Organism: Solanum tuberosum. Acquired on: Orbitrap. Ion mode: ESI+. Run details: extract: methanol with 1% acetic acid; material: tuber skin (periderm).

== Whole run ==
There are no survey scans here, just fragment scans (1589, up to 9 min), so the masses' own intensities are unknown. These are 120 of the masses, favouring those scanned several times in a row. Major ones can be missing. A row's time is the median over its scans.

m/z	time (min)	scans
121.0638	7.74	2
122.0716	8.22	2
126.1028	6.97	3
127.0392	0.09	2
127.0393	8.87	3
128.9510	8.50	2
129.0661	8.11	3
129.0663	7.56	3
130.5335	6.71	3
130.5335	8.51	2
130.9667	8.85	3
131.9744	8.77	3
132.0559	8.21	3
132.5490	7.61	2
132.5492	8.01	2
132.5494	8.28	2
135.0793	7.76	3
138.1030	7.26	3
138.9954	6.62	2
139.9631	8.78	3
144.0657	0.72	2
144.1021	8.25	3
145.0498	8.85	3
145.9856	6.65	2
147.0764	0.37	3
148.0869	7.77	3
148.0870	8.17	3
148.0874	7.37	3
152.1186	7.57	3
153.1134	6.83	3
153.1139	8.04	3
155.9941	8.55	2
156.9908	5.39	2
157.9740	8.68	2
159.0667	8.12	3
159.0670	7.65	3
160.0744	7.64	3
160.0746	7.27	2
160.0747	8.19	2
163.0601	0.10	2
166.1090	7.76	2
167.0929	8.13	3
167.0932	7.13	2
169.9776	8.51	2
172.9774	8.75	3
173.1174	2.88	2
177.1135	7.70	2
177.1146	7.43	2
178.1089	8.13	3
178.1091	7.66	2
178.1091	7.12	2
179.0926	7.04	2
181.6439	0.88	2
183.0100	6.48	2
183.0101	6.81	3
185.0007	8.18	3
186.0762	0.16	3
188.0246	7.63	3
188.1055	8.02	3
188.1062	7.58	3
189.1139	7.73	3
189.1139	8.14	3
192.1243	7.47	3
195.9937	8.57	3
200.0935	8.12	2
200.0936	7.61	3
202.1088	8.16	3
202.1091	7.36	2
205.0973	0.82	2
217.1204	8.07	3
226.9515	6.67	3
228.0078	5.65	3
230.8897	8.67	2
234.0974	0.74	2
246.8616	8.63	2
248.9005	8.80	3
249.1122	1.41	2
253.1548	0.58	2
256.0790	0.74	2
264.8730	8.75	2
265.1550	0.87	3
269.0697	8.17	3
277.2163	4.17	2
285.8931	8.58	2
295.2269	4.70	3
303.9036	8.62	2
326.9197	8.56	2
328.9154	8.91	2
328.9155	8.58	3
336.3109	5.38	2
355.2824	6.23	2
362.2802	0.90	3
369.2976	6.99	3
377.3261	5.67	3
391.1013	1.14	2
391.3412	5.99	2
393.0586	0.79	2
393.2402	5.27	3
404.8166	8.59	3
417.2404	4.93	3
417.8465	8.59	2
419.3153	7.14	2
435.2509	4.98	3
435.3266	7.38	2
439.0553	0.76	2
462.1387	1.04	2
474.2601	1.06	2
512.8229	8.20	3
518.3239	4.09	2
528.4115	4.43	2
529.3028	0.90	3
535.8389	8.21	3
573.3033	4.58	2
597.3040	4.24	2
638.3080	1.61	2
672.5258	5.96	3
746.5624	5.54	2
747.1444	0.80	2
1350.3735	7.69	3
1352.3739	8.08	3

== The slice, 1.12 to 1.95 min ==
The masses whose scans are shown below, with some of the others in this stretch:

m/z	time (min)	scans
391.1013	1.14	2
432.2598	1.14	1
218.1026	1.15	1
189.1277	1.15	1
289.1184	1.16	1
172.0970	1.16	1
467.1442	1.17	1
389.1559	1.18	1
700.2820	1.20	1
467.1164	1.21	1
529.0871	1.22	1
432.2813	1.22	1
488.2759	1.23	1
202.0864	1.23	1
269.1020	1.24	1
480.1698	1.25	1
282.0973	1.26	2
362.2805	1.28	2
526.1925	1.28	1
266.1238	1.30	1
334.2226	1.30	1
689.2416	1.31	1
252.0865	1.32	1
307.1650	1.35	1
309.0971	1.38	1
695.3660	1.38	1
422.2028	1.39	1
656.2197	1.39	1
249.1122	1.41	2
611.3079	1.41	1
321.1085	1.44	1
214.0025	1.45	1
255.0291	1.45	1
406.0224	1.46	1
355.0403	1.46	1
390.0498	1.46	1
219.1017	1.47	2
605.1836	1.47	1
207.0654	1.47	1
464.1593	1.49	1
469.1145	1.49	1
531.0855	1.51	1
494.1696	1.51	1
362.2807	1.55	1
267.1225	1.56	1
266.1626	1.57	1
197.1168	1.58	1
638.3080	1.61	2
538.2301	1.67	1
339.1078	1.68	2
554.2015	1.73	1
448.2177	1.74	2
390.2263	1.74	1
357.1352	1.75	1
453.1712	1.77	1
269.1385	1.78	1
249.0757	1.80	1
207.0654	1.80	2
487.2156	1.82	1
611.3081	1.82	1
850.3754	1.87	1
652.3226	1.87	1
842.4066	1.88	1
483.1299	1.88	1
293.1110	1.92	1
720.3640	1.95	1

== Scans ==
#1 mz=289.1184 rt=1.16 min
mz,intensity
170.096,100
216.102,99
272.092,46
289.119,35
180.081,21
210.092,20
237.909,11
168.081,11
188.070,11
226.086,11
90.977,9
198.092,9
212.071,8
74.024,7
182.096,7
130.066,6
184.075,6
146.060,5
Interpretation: Tentatively O=C(O)CCC1NC(C(=O)O)Cc2c1[nH]c1ccccc21 (C15H16N2O4, [M+H]+). Class: Harmala alkaloids.
Candidates for C15H16N2O4 [M+H]+, with the chance of each:
O=C(O)CCC1NC(C(=O)O)Cc2c1[nH]c1ccccc21, p=0.58
O=C(O)CCC1(C(=O)O)NCCc2c1[nH]c1ccccc21, p=0.04
none of these, p=0.38
Fragment ions:
m/z 289.119 precursor
m/z 272.092 C15H14NO4+ (NH3 lost)
m/z 226.086 C14H12NO2+ (CH5NO2 lost)
m/z 216.102 C13H14NO2+ (C2H3NO2 lost)
m/z 212.071 C13H10NO2+ (C2H7NO2 lost)
m/z 210.092 C14H12NO+ (CH5NO3 lost)
m/z 198.092 C13H12NO+ (C2H5NO3 lost)
m/z 188.070 C11H10NO2+ (C4H7NO2 lost)
m/z 182.096 C13H12N+ (C2H5NO4 lost)
m/z 180.081 C13H10N+ (C2H7NO4 lost)
m/z 170.096 C12H12N+ (C3H5NO4 lost)
m/z 168.081 C12H10N+ (C3H7NO4 lost)
m/z 146.060 C9H8NO+ (C6H9NO3 lost)
m/z 130.066 C9H8N+ (C6H9NO4 lost)
m/z 74.024 C2H4NO2+

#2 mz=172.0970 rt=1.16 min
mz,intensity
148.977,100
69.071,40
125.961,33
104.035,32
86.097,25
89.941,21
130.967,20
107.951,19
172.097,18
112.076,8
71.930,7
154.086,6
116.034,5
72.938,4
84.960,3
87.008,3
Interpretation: The ion is C8H14NO3+. May be an in-source fragment. Some main peaks are unassigned, so the spectrum may be mixed.

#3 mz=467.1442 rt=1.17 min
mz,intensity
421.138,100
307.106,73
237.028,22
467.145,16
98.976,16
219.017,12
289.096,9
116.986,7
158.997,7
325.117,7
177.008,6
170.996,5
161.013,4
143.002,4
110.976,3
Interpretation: Likely metal adduct ion.

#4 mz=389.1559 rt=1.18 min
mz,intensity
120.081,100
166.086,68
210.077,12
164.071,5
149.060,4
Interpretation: Tentatively O=C(NC(Cc1ccccc1)C(=O)O)OC1OC(CO)C(O)C(O)C1O or a related isomer (C16H21NO9, [M+NH4]+). Class: Carboxylic acids and derivatives.
Fragment ions:
m/z 210.077 C10H12NO4+ (C6H13NO5 lost)
m/z 166.086 C9H12NO2+
m/z 164.071 C9H10NO2+
m/z 120.081 C8H10N+

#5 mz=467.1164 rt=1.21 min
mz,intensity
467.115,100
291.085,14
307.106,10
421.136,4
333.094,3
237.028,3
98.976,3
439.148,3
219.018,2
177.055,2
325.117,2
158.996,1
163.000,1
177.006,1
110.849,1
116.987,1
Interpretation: The ion is C19H24NaO12+. Another ion of the same compound would help confirm this.

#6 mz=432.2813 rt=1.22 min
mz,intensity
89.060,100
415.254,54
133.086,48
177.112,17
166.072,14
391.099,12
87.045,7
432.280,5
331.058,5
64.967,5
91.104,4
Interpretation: [M+NH4]+ of C18H38O10, probably Nonaethylene glycol, OCCOCCOCCOCCOCCOCCOCCOCCOCCO.
Candidates for C18H38O10 [M+NH4]+, with the chance of each:
Nonaethylene glycol, OCCOCCOCCOCCOCCOCCOCCOCCOCCO, p=0.86
none of these, p=0.14
Fragment ions:
m/z 432.280 precursor
m/z 415.254 C18H39O10+ (NH3 lost)
m/z 177.112 C8H17O4+ from *CCOCCOCCOCCO
m/z 166.072 C5H12NO5+
m/z 133.086 C6H13O3+ from *CCOCCOCCO
m/z 89.060 C4H9O2+ from *CCOCCO
m/z 87.045 C4H7O2+

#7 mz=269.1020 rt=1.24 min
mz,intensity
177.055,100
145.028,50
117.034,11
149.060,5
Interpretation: Tentatively 1-feruloyl-glycerol, COc1cc(C=CC(=O)OCC(O)CO)ccc1O or a related isomer (C13H16O6, [M+H]+). Class: Cinnamic acids and derivatives.
Candidates for C13H16O6 [M+H]+, with the chance of each:
1-feruloyl-glycerol, COc1cc(C=CC(=O)OCC(O)CO)ccc1O, p=0.42
none of these, p=0.58
Fragment ions:
m/z 177.055 C10H9O3+ (C3H8O3 lost)
m/z 149.060 C9H9O2+ (C4H8O4 lost)
m/z 145.028 C9H5O2+
m/z 117.034 C8H5O+ (C5H12O5 lost)

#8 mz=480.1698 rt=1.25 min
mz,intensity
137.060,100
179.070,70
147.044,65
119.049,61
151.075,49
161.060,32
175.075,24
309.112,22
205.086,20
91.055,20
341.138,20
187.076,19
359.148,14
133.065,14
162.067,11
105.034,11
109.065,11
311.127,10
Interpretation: Ion formula probably C23H30NO8S+.
Fragment ions:
m/z 309.112 C19H17O4+
m/z 205.086 C12H13O3+
m/z 187.076 C12H11O2+
m/z 179.070 C10H11O3+
m/z 175.075 C11H11O2+
m/z 162.067 C10H10O2+•
m/z 161.060 C10H9O2+
m/z 151.075 C9H11O2+
m/z 147.044 C9H7O2+
m/z 137.060 C8H9O2+
m/z 133.065 C9H9O+
m/z 119.049 C8H7O+
m/z 109.065 C7H9O+
m/z 105.034 C7H5O+
m/z 91.055 C7H7+

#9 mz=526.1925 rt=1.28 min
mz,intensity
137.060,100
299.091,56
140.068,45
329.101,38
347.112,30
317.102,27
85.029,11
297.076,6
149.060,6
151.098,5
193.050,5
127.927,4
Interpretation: Likely formula C24H28O12 ([M+NH4]+, ion C24H32NO12+).

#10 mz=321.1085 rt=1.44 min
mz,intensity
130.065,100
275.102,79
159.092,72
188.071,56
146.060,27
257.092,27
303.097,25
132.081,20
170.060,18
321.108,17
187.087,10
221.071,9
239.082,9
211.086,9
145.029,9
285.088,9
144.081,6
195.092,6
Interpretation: Tentatively O=C(CC(O)C(=O)O)NC(Cc1c[nH]c2ccccc12)C(=O)O or a related isomer (C15H16N2O6, [M+H]+). Class: Carboxylic acids and derivatives.
Candidates for C15H16N2O6 [M+H]+, with the chance of each:
O=C(O)CC(O)C(=O)NC(Cc1c[nH]c2ccccc12)C(=O)O (in silico), p=0.09
O=C(CC(O)C(=O)O)NC(Cc1c[nH]c2ccccc12)C(=O)O, p=0.09
none of these, p=0.82
Fragment ions:
m/z 321.108 precursor
m/z 303.097 C15H15N2O5+ (H2O lost)
m/z 285.088 C15H13N2O4+ (2 H2O lost)
m/z 257.092 C14H13N2O3+ (CH2O2 + H2O lost)
m/z 239.082 C14H11N2O2+
m/z 221.071 C14H9N2O+
m/z 195.092 C13H11N2+ (C2H6O6 lost)
m/z 188.071 C11H10NO2+ (C4H7NO4 lost)
m/z 187.087 C11H11N2O+ (C4H6O5 lost)
m/z 170.060 C11H8NO+ (C4H9NO5 lost)
m/z 159.092 C10H11N2+ (C5H6O6 lost)
m/z 146.060 C9H8NO+ (C6H9NO5 lost)
m/z 145.029 C9H5O2+ (C6H12N2O4 lost)
m/z 144.081 C10H10N+ (C5H7NO6 lost)
m/z 132.081 C9H10N+ (C6H7NO6 lost)
m/z 130.065 C9H8N+ (C6H9NO6 lost)

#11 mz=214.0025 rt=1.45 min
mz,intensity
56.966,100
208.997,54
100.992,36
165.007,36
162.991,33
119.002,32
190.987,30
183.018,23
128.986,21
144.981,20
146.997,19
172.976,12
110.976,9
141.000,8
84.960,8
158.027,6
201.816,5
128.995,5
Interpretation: Probably not a sample metabolite as such: calcium adduct ion, CaC6H8NO5+.

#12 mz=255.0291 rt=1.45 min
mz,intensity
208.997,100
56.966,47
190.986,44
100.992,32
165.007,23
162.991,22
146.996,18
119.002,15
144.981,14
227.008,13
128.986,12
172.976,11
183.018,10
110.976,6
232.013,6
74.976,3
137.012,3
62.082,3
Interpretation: Probably not a sample metabolite as such: calcium adduct ion, CaC8H11N2O5+.

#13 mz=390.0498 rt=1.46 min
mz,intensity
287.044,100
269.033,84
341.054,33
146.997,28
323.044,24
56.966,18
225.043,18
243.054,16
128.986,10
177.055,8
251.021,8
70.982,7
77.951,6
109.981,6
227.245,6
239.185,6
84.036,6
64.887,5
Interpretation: No confident formula. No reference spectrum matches.

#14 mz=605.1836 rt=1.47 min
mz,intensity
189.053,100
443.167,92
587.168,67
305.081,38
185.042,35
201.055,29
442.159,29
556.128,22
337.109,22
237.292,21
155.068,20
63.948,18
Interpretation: Ion formula probably C27H34NaO14+.
Fragment ions:
m/z 443.167 C22H28NaO8+ (C5H6O6 lost)
m/z 337.109 C20H17O5+
m/z 305.081 C19H13O4+
m/z 201.055 C12H9O3+
m/z 189.053 C9H10NaO3+
m/z 185.042 C6H10NaO5+
m/z 155.068 C6H12NaO3+

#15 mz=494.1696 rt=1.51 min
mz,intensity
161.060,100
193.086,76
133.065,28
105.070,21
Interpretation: Likely formula C20H28O11S ([M+NH4]+, ion C20H32NO11S+). Another ion of the same compound would help confirm this.
Fragment ions:
m/z 193.086 C11H13O3+
m/z 161.060 C10H9O2+
m/z 133.065 C9H9O+
m/z 105.070 C8H9+

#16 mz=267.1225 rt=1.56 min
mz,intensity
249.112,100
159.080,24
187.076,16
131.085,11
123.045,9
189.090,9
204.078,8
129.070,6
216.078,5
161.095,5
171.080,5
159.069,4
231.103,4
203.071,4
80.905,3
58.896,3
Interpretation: Likely formula C14H18O5 ([M+H]+, ion C14H19O5+).

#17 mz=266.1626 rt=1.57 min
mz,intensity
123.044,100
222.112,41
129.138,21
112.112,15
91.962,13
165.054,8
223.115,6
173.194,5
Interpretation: Low-mass fragments fit 112.112 C7H14N+. No confident formula. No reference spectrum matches.

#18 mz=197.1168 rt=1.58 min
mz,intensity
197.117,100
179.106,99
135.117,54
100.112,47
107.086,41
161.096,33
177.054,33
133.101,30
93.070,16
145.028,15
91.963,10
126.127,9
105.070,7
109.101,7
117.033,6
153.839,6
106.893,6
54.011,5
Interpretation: Ion formula probably C11H17O3+. The call may need more than this one scan.

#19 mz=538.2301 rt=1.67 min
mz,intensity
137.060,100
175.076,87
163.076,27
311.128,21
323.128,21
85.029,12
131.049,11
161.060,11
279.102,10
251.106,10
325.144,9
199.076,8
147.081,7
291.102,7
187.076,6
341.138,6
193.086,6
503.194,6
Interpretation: Tentatively COc1cc(C2Oc3c(OC)cc(C=CCO)cc3C2COC2OC(CO)C(O)C(O)C2O)ccc1O or a related isomer (C26H32O11, [M+NH4]+). Class: 2-arylbenzofuran flavonoids.
Fragment ions:
m/z 503.194 C26H31O10+ (H2O + NH3 lost)
m/z 341.138 C20H21O5+ (C6H15NO6 lost)
m/z 325.144 C20H21O4+
m/z 311.128 C19H19O4+
m/z 291.102 C19H15O3+
m/z 279.102 C18H15O3+
m/z 199.076 C13H11O2+
m/z 193.086 C11H13O3+
m/z 187.076 C12H11O2+
m/z 175.076 C11H11O2+
m/z 163.076 C10H11O2+
m/z 161.060 C10H9O2+
m/z 147.081 C10H11O+
m/z 137.060 C8H9O2+
m/z 131.049 C9H7O+
m/z 85.029 C4H5O2+

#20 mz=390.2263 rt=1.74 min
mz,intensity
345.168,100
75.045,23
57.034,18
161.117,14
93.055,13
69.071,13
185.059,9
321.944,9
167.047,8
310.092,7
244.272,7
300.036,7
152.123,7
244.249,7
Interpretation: Precursor loses C2H7N to 345.168. Low-mass fragments fit 161.117 C8H17O3+, 93.055 C3H9O3+, 75.045 C3H7O2+. No confident formula. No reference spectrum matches.

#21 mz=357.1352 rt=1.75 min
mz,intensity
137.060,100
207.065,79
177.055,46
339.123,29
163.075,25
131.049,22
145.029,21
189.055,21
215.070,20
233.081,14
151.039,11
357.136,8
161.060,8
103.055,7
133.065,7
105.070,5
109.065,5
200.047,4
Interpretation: Likely formula C20H20O6 ([M+H]+, ion C20H21O6+).
Fragment ions:
m/z 357.136 precursor
m/z 339.123 C20H19O5+ (H2O lost)
m/z 233.081 C13H13O4+ (C7H8O2 lost)
m/z 215.070 C13H11O3+ (C7H10O3 lost)
m/z 207.065 C11H11O4+ (C9H10O2 lost)
m/z 189.055 C11H9O3+ (C9H12O3 lost)
m/z 177.055 C10H9O3+ (C10H12O3 lost)
m/z 163.075 C10H11O2+ (C10H10O4 lost)
m/z 161.060 C10H9O2+ (C10H12O4 lost)
m/z 151.039 C8H7O3+
m/z 145.029 C9H5O2+
m/z 137.060 C8H9O2+
m/z 133.065 C9H9O+
m/z 131.049 C9H7O+
m/z 109.065 C7H9O+
m/z 105.070 C8H9+
m/z 103.055 C8H7+

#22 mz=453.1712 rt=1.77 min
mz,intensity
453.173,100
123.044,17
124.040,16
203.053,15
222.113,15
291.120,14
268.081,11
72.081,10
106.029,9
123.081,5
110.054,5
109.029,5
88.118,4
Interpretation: The ion is C20H30NaO10+. A better scan would help confirm this.

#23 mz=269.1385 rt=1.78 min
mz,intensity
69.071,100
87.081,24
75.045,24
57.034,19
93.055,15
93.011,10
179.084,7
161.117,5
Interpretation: The ion is C14H21O5+. A better scan would help confirm this.
Fragment ions:
m/z 161.117 C8H17O3+ (C6H4O2 lost)
m/z 93.055 C3H9O3+ (C11H12O2 lost)
m/z 87.081 C5H11O+ (C9H10O4 lost)
m/z 75.045 C3H7O2+ (C11H14O3 lost)
m/z 69.071 C5H9+
m/z 57.034 C3H5O+

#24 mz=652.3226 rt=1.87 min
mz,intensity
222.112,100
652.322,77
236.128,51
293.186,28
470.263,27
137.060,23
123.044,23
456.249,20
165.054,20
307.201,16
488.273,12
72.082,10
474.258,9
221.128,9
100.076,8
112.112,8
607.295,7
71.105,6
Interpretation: Likely formula C35H45N3O9 ([M+H]+, ion C35H46N3O9+). Class: Phenols.
Candidates for C35H45N3O9 [M+H]+, with the chance of each:
COc1cc(CCC(=O)NCCCCN(CCCNC(=O)CCc2ccc(O)c(O)c2)C(=O)CCc2ccc(O)c(O)c2)ccc1O (in silico), p=0.05
O=C(CCc1ccc(O)c(O)c1)NCCCCN(CCCNC(=O)CCc1ccc(O)c(O)c1)C(=O)CCCc1ccc(O)c(O)c1 (in silico), p=0.04
COc1cc(CCC(=O)N(CCCCNC(=O)CCc2ccc(O)c(O)c2)CCCNC(=O)CCc2ccc(O)c(O)c2)ccc1O (in silico), p=0.03
COc1cc(CCC(=O)NCCCN(CCCCNC(=O)CCc2ccc(O)c(O)c2)C(=O)CCc2ccc(O)c(O)c2)ccc1O (in silico), p=0.03
none of these, p=0.85
Fragment ions:
m/z 652.322 precursor
m/z 488.273 C33H34N3O+
m/z 470.263 C23H38N2O8+•
m/z 456.249 C25H34N3O5+ (C10H12O4 lost)
m/z 307.201 C17H27N2O3+
m/z 293.186 C16H25N2O3+
m/z 236.128 C13H18NO3+
m/z 165.054 C9H9O3+
m/z 137.060 C8H9O2+
m/z 123.044 C7H7O2+
m/z 112.112 C7H14N+
m/z 100.076 C5H10NO+
m/z 72.082 C4H10N+

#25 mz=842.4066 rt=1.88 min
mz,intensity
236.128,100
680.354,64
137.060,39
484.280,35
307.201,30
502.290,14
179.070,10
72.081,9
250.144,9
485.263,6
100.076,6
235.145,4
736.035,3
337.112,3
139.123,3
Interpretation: Precursor loses C6H10O5 to 680.354. Low-mass fragments fit 100.076 C5H10NO+, 72.081 C4H10N+. No confident formula. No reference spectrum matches.

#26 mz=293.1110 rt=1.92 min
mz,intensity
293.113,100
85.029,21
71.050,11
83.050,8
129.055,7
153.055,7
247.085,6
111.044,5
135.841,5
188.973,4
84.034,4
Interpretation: Low-mass fragments fit 153.055 C8H9O3+, 129.055 C6H9O3+, 111.044 C6H7O2+, 83.050 C5H7O+. No confident formula. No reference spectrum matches.

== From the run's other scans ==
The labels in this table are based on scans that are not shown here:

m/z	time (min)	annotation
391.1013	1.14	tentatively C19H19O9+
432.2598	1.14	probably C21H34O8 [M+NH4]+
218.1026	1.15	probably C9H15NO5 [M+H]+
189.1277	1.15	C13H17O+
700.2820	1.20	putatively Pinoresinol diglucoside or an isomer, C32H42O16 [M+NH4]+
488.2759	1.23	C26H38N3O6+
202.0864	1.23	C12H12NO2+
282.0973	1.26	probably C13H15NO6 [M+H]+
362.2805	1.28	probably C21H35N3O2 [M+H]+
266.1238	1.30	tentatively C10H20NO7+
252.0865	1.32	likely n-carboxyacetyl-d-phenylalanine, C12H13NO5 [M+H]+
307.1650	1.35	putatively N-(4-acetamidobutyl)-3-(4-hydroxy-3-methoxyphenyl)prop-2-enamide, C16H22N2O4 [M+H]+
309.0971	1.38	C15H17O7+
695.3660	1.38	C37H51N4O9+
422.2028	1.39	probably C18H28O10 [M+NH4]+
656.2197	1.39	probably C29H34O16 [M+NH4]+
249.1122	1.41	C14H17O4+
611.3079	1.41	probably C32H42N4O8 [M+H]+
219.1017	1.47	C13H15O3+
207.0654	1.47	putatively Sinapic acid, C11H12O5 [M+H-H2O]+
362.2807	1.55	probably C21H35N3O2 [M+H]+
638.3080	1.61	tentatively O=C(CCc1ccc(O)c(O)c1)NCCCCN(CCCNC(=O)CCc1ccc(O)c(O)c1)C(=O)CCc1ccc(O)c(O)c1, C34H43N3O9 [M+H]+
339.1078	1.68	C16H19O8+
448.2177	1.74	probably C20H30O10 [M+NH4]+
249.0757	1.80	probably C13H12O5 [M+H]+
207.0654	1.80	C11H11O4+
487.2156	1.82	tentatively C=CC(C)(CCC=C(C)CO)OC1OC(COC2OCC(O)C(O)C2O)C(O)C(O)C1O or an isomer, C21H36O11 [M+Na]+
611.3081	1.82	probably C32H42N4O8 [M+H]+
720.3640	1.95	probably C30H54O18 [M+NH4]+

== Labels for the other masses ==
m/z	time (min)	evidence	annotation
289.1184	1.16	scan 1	tentatively O=C(O)CCC1NC(C(=O)O)Cc2c1[nH]c1ccccc21, C15H16N2O4 [M+H]+
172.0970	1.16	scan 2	probably C8H14NO3+ (the spectrum may be mixed)
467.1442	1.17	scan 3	probably a metal adduct ion
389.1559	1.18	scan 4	tentatively O=C(NC(Cc1ccccc1)C(=O)O)OC1OC(CO)C(O)C(O)C1O or an isomer, C16H21NO9 [M+NH4]+
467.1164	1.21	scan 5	probably C19H24NaO12+
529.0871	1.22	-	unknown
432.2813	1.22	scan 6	likely Nonaethylene glycol, C18H38O10 [M+NH4]+, usually a lab contaminant
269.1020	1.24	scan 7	tentatively 1-feruloyl-glycerol or an isomer, C13H16O6 [M+H]+
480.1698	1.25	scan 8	tentatively C23H30NO8S+
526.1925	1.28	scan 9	probably C24H28O12 [M+NH4]+
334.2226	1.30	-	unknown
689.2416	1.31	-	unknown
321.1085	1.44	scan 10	tentatively O=C(CC(O)C(=O)O)NC(Cc1c[nH]c2ccccc12)C(=O)O or an isomer, C15H16N2O6 [M+H]+
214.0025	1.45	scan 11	probably a calcium adduct ion
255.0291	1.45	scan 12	probably a calcium adduct ion
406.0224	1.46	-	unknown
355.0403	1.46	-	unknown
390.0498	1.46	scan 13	unknown
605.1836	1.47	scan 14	tentatively C27H34NaO14+
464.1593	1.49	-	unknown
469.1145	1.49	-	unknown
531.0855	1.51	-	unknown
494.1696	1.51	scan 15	probably C20H28O11S [M+NH4]+
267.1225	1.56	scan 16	probably C14H18O5 [M+H]+
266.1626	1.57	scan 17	unknown
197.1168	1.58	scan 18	tentatively C11H17O3+
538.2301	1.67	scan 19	tentatively COc1cc(C2Oc3c(OC)cc(C=CCO)cc3C2COC2OC(CO)C(O)C(O)C2O)ccc1O or an isomer, C26H32O11 [M+NH4]+
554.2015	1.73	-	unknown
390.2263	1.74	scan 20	unknown
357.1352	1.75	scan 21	probably C20H20O6 [M+H]+
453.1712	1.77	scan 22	probably C20H30NaO10+
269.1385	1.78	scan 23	probably C14H21O5+
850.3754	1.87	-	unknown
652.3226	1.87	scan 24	probably C35H45N3O9 [M+H]+
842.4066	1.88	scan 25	unknown
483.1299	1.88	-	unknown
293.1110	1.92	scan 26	unknown